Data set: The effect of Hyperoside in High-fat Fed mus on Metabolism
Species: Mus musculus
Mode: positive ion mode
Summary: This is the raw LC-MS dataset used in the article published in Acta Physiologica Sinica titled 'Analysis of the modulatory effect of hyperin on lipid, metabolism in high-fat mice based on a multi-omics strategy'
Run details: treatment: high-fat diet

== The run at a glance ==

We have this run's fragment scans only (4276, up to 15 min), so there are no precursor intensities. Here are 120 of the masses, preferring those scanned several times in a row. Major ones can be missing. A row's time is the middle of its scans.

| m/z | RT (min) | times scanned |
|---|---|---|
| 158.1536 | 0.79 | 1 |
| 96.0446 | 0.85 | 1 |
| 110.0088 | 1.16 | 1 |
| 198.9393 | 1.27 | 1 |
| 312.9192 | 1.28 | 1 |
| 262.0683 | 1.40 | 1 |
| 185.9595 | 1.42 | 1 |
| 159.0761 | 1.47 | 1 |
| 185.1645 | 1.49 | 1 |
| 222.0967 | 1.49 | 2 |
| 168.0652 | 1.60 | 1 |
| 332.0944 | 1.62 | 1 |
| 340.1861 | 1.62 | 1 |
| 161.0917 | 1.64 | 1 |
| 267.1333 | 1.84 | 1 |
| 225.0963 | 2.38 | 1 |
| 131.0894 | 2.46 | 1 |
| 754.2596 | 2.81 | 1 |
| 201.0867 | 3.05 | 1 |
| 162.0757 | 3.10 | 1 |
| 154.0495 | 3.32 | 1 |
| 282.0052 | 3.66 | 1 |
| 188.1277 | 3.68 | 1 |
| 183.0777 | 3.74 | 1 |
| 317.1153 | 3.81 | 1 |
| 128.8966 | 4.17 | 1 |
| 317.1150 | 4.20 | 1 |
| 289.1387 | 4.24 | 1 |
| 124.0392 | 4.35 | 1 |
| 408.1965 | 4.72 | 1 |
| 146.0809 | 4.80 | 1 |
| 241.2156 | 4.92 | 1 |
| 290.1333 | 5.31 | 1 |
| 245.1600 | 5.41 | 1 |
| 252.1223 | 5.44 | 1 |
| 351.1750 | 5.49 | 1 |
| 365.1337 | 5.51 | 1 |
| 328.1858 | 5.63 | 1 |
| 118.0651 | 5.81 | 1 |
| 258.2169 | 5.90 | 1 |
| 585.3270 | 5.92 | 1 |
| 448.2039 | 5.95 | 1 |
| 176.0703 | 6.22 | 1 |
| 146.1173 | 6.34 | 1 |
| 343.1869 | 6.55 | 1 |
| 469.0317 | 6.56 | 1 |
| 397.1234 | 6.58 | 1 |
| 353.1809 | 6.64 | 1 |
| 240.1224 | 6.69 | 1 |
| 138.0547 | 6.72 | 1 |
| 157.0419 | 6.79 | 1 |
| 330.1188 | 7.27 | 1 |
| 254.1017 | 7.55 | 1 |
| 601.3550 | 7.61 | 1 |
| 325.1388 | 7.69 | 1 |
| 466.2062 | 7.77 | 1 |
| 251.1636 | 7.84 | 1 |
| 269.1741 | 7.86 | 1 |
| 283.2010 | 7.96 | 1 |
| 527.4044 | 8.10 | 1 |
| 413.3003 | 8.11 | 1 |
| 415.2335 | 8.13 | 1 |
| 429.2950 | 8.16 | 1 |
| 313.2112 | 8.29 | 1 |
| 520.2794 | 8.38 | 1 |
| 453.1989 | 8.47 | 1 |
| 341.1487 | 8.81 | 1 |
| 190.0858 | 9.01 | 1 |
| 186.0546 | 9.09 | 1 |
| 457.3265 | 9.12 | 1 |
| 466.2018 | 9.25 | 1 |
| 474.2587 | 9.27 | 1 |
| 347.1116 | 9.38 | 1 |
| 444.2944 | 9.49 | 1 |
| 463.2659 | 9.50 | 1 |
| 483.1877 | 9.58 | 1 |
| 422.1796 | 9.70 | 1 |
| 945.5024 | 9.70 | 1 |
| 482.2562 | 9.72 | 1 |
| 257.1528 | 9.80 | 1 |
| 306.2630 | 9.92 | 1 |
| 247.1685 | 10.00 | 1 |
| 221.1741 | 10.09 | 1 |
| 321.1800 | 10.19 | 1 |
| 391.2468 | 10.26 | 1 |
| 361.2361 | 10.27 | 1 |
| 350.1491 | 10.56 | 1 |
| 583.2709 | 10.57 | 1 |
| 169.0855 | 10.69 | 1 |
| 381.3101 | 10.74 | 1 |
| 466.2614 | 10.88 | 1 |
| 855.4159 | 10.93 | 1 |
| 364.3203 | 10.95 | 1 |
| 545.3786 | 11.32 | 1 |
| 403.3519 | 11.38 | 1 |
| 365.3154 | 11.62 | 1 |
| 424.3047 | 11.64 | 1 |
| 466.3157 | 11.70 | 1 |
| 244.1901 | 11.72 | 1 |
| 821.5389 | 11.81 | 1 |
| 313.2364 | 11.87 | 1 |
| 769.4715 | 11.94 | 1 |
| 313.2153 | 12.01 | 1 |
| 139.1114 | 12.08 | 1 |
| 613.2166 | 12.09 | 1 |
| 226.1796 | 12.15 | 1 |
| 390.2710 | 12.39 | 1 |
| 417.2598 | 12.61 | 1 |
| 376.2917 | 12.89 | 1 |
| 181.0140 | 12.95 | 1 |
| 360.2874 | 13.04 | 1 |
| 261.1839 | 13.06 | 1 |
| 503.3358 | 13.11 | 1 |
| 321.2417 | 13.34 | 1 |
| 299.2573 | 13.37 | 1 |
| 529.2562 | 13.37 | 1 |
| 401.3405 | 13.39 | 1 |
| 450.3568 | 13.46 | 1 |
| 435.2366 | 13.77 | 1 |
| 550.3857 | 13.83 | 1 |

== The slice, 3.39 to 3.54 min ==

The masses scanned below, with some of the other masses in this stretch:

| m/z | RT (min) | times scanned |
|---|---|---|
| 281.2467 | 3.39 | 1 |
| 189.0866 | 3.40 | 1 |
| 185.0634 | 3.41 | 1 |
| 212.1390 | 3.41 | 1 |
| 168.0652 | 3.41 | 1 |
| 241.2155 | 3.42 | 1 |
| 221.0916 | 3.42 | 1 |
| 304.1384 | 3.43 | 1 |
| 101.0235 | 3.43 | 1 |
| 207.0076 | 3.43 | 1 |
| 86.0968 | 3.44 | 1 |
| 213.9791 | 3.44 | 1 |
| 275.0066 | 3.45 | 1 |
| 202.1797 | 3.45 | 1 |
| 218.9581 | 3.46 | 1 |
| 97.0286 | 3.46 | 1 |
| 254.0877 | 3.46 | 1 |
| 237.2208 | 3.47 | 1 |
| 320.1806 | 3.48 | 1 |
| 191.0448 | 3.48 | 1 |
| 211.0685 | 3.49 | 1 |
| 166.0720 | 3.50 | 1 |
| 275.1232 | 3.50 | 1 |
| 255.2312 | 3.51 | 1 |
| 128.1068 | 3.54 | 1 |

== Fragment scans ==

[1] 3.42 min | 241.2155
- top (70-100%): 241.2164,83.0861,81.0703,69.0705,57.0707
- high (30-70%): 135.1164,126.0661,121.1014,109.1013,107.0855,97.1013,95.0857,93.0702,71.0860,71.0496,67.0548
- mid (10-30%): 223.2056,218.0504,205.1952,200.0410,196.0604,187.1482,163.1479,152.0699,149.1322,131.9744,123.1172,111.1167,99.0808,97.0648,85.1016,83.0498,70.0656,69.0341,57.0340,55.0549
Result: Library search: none. Formula: undetermined. Precursor loses H2O to 223.2056, 2 H2O to 205.1952. By mass alone: 123.1172 C9H15+, 111.1167 C8H15+, 109.1013 C8H13+, 99.0808 C6H11O+, 97.1013 C7H13+, 97.0648 C6H9O+, 95.0857 C7H11+, 85.1016 C6H13+, 81.0703 C6H9+, 71.0860 C5H11+.

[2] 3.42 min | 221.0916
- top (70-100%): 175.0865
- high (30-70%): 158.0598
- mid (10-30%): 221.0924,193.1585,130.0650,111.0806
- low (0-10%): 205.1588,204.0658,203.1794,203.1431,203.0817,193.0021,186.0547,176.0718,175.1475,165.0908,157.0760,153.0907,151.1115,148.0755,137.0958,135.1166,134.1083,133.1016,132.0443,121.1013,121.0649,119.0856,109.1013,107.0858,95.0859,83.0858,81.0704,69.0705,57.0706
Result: Ion C11H13N2O3+, likely [M+H]+ of C11H12N2O3; structure open.
Peak formulas, by exact mass: m/z 57.0706 C4H9+; m/z 95.0859 C7H11+; m/z 109.1013 C8H13+; m/z 111.0806 C7H11O+; m/z 121.0649 C8H9O+; m/z 130.0650 C9H8N+; m/z 132.0443 C8H6NO+; m/z 137.0958 C9H13O+; m/z 153.0907 C9H13O2+; m/z 157.0760 C10H9N2+; m/z 158.0598 C10H8NO+; m/z 165.0908 C10H13O2+; m/z 175.0865 C10H11N2O+; m/z 203.0817 C11H11N2O2+; m/z 221.0924 C11H13N2O3+ (precursor)
Chance of each structure for C11H12N2O3 [M+H]+: 0.28 Oxindolylalanine, NC(CC1C(=O)Nc2ccccc21)C(=O)O; 0.72 none of these

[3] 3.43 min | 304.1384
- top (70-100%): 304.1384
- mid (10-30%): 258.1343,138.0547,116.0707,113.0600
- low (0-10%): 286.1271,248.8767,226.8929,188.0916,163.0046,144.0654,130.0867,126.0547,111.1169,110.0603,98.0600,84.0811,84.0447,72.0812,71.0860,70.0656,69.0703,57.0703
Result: Composition C13H22NO7+; not identified further.
Peak formulas, by exact mass: m/z 57.0703 C4H9+; m/z 69.0703 C5H9+; m/z 70.0656 C4H8N+; m/z 71.0860 C5H11+; m/z 72.0812 C4H10N+; m/z 84.0447 C4H6NO+; m/z 84.0811 C5H10N+; m/z 98.0600 C5H8NO+; m/z 110.0603 C6H8NO+; m/z 111.1169 C8H15+; m/z 113.0600 C6H9O2+; m/z 116.0707 C5H10NO2+; m/z 126.0547 C6H8NO2+; m/z 130.0867 C6H12NO2+; m/z 138.0547 C7H8NO2+; m/z 144.0654 C6H10NO3+; m/z 188.0916 C8H14NO4+; m/z 258.1343 C12H20NO5+; m/z 304.1384 C13H22NO7+ (precursor)

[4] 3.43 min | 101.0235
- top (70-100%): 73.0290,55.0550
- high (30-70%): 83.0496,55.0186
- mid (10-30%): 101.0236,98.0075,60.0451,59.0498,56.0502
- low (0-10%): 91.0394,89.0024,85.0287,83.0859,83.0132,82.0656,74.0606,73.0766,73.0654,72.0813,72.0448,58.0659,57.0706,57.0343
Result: Composition C4H5O3+; not identified further.

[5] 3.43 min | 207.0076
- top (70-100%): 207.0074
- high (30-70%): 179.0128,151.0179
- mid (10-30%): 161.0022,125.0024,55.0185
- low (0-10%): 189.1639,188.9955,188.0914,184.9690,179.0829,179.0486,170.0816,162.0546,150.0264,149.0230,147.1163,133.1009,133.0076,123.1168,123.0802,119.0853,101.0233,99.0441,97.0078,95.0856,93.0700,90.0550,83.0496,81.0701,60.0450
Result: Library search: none. Formula: undetermined. Precursor loses CO to 179.0128, CH2O2 to 161.0022, C2H2O3 to 133.0076.

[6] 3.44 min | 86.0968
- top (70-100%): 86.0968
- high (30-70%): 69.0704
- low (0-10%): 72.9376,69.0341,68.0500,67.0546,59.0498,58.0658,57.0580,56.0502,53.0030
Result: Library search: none. Formula: undetermined. Precursor loses NH3 to 69.0704, C2H4 to 58.0658.

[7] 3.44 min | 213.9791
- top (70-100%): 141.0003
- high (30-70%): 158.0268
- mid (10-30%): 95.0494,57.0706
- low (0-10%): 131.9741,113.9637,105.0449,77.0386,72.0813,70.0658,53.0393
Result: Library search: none. Formula: undetermined.

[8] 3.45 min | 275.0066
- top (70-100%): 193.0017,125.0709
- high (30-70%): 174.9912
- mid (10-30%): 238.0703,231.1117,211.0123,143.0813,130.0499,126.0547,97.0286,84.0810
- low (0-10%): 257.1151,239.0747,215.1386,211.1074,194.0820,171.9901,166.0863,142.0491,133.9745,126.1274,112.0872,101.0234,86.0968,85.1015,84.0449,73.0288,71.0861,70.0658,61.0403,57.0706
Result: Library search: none. Formula: undetermined. By mass alone: 126.0547 C6H8NO2+, 97.0286 C5H5O2+, 73.0288 C3H5O2+.

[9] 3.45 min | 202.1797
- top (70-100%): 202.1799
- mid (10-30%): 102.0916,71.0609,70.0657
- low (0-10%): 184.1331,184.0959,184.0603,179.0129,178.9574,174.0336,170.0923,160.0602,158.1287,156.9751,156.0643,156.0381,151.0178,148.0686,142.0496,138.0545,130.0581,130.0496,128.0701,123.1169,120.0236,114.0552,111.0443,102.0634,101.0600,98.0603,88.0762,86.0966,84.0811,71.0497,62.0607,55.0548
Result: Ion C11H24NO2+, likely [M+H]+ of C11H23NO2; structure open.
Peak formulas, by exact mass: m/z 55.0548 C4H7+; m/z 62.0607 C2H8NO+; m/z 70.0657 C4H8N+; m/z 71.0497 C4H7O+; m/z 84.0811 C5H10N+; m/z 86.0966 C5H12N+; m/z 88.0762 C4H10NO+; m/z 98.0603 C5H8NO+; m/z 101.0600 C5H9O2+; m/z 102.0916 C5H12NO+; m/z 123.1169 C9H15+; m/z 202.1799 C11H24NO2+ (precursor)

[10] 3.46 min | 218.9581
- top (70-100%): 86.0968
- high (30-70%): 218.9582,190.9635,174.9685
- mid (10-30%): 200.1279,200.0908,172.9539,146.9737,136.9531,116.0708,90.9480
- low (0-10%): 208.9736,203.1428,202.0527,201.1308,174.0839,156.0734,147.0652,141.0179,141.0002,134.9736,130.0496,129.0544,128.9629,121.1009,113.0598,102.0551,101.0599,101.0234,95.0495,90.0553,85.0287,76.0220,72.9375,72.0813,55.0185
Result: Likely inorganic or metal-containing ion.

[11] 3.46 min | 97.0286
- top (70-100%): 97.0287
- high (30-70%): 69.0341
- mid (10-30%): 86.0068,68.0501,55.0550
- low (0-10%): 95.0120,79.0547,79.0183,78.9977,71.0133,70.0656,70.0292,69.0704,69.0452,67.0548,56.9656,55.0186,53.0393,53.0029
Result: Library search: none. Formula: undetermined. Precursor loses CO to 69.0341, C2H2O to 55.0186.

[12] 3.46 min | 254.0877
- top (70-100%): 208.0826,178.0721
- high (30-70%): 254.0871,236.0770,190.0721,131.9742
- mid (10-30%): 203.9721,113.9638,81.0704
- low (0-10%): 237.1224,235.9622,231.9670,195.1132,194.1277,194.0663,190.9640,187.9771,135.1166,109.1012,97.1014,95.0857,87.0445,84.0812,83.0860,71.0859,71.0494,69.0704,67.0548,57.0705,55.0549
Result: Ion C9H12N5O4+, likely [M+H]+ of C9H11N5O4; structure open.
Peak formulas, by exact mass: m/z 57.0705 C4H9+; m/z 69.0704 C5H9+; m/z 71.0494 C4H7O+; m/z 81.0704 C6H9+; m/z 83.0860 C6H11+; m/z 178.0721 C7H8N5O+; m/z 190.0721 C8H8N5O+; m/z 208.0826 C8H10N5O2+; m/z 236.0770 C9H10N5O3+; m/z 254.0871 C9H12N5O4+ (precursor)
Chance of each structure for C9H11N5O4 [M+H]+: 0.12 O=C(O)C(CCO)Nc1nc2[nH]cnc2c(=O)[nH]1 (in silico); 0.88 none of these

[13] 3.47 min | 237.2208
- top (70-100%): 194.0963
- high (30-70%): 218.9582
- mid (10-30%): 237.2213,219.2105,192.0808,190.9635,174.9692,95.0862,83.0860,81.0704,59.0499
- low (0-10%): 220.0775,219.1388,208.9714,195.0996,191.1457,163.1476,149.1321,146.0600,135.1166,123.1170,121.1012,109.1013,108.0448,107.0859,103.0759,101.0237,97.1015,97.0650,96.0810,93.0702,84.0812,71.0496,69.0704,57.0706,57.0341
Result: Ion C16H29O+, likely [M+H]+ of C16H28O; structure open. Some main peaks are unassigned, so the spectrum may be mixed.

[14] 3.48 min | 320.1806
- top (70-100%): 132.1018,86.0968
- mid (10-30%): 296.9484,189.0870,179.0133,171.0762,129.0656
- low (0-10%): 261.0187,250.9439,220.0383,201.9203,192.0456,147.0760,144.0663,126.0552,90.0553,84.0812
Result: Ion C13H26N3O6+, likely [M+H]+ of C13H25N3O6; structure open.
Peak formulas, by exact mass: m/z 84.0812 C5H10N+; m/z 86.0968 C5H12N+; m/z 90.0553 C3H8NO2+; m/z 129.0656 C5H9N2O2+; m/z 132.1018 C6H14NO2+; m/z 147.0760 C5H11N2O3+; m/z 171.0762 C7H11N2O3+; m/z 189.0870 C7H13N2O4+
Chance of each structure for C13H25N3O6 [M+H]+: 0.29 Thr-Ser-Leu, CC(C)CC(NC(=O)C(CO)NC(=O)C(N)C(C)O)C(=O)O; 0.12 Ser-Thr-Ile, CCC(C)C(NC(=O)C(NC(=O)C(N)CO)C(C)O)C(=O)O; 0.07 Ser-Thr-Leu, CC(C)CC(NC(=O)C(NC(=O)C(N)CO)C(C)O)C(=O)O; 0.05 Thr-Ser-Ile, CCC(C)C(NC(=O)C(CO)NC(=O)C(N)C(C)O)C(=O)O; 0.47 none of these

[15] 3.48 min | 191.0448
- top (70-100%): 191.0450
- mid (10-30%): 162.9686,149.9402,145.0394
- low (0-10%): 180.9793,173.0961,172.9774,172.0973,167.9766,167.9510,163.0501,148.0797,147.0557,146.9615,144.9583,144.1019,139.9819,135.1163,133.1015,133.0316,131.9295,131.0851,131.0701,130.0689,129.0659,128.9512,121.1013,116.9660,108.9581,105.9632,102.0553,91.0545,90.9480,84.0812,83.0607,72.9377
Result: Ion C9H7N2O3+, likely [M+H]+ of C9H6N2O3; structure open.

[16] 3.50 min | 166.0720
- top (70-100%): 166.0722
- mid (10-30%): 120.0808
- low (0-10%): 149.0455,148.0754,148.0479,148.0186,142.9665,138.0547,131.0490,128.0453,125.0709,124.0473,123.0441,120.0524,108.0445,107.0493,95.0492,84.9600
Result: Ion formula probably C6H8N5O+.

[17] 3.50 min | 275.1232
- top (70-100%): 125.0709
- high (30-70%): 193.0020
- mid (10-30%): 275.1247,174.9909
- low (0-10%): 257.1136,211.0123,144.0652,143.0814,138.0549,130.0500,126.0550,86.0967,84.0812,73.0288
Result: Ion formula probably C11H19N2O6+.
Peak formulas, by exact mass: m/z 84.0812 C5H10N+; m/z 125.0709 C6H9N2O+; m/z 126.0550 C6H8NO2+; m/z 130.0500 C5H8NO3+; m/z 143.0814 C6H11N2O2+; m/z 257.1136 C11H17N2O5+; m/z 275.1247 C11H19N2O6+ (precursor)

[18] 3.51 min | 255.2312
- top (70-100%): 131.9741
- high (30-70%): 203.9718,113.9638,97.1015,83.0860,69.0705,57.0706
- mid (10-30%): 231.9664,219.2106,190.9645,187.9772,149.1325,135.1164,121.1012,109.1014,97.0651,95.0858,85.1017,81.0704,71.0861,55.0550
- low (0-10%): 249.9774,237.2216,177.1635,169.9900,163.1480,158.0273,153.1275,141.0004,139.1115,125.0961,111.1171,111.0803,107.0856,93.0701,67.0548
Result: Composition C16H31O2+; not identified further. Class: Fatty Acyls.
Peak formulas, by exact mass: m/z 55.0550 C4H7+; m/z 57.0706 C4H9+; m/z 67.0548 C5H7+; m/z 69.0705 C5H9+; m/z 71.0861 C5H11+; m/z 81.0704 C6H9+; m/z 83.0860 C6H11+; m/z 85.1017 C6H13+; m/z 93.0701 C7H9+; m/z 95.0858 C7H11+; m/z 97.0651 C6H9O+; m/z 97.1015 C7H13+; m/z 107.0856 C8H11+; m/z 109.1014 C8H13+; m/z 111.0803 C7H11O+; m/z 111.1171 C8H15+; m/z 121.1012 C9H13+; m/z 125.0961 C8H13O+; m/z 135.1164 C10H15+; m/z 139.1115 C9H15O+; m/z 153.1275 C10H17O+; m/z 177.1635 C13H21+; m/z 219.2106 C16H27+; m/z 237.2216 C16H29O+

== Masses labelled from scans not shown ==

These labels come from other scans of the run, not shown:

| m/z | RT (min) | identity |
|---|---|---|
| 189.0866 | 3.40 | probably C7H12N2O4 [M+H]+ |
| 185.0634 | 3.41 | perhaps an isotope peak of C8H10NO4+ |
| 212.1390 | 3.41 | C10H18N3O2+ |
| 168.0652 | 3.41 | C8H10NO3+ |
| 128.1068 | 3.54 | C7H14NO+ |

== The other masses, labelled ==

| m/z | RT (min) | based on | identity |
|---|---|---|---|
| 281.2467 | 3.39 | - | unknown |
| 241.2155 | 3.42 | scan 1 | unknown |
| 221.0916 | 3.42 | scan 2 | probably C11H12N2O3 [M+H]+ |
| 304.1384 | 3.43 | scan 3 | C13H22NO7+ |
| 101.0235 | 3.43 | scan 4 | probably C4H5O3+ |
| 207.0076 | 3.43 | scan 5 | unknown |
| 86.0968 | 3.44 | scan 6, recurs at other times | unknown (perhaps background, or a peak's tail) |
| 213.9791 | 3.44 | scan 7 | unknown |
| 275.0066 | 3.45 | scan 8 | unknown |
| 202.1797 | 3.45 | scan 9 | probably C11H23NO2 [M+H]+ |
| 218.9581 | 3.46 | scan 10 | probably an inorganic or metal-containing ion |
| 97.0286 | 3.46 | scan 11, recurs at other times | unknown (perhaps background, or a peak's tail) |
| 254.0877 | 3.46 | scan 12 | probably C9H11N5O4 [M+H]+ |
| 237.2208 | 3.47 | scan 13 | probably C16H28O [M+H]+ (the spectrum may be mixed) |
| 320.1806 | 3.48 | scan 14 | probably C13H25N3O6 [M+H]+ |
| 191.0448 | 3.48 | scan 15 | probably C9H6N2O3 [M+H]+ |
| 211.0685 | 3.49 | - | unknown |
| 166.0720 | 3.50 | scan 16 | tentatively C6H8N5O+ |
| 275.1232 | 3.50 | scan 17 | tentatively C11H19N2O6+ |
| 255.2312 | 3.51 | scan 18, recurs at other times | C16H31O2+ (perhaps background, or a peak's tail) |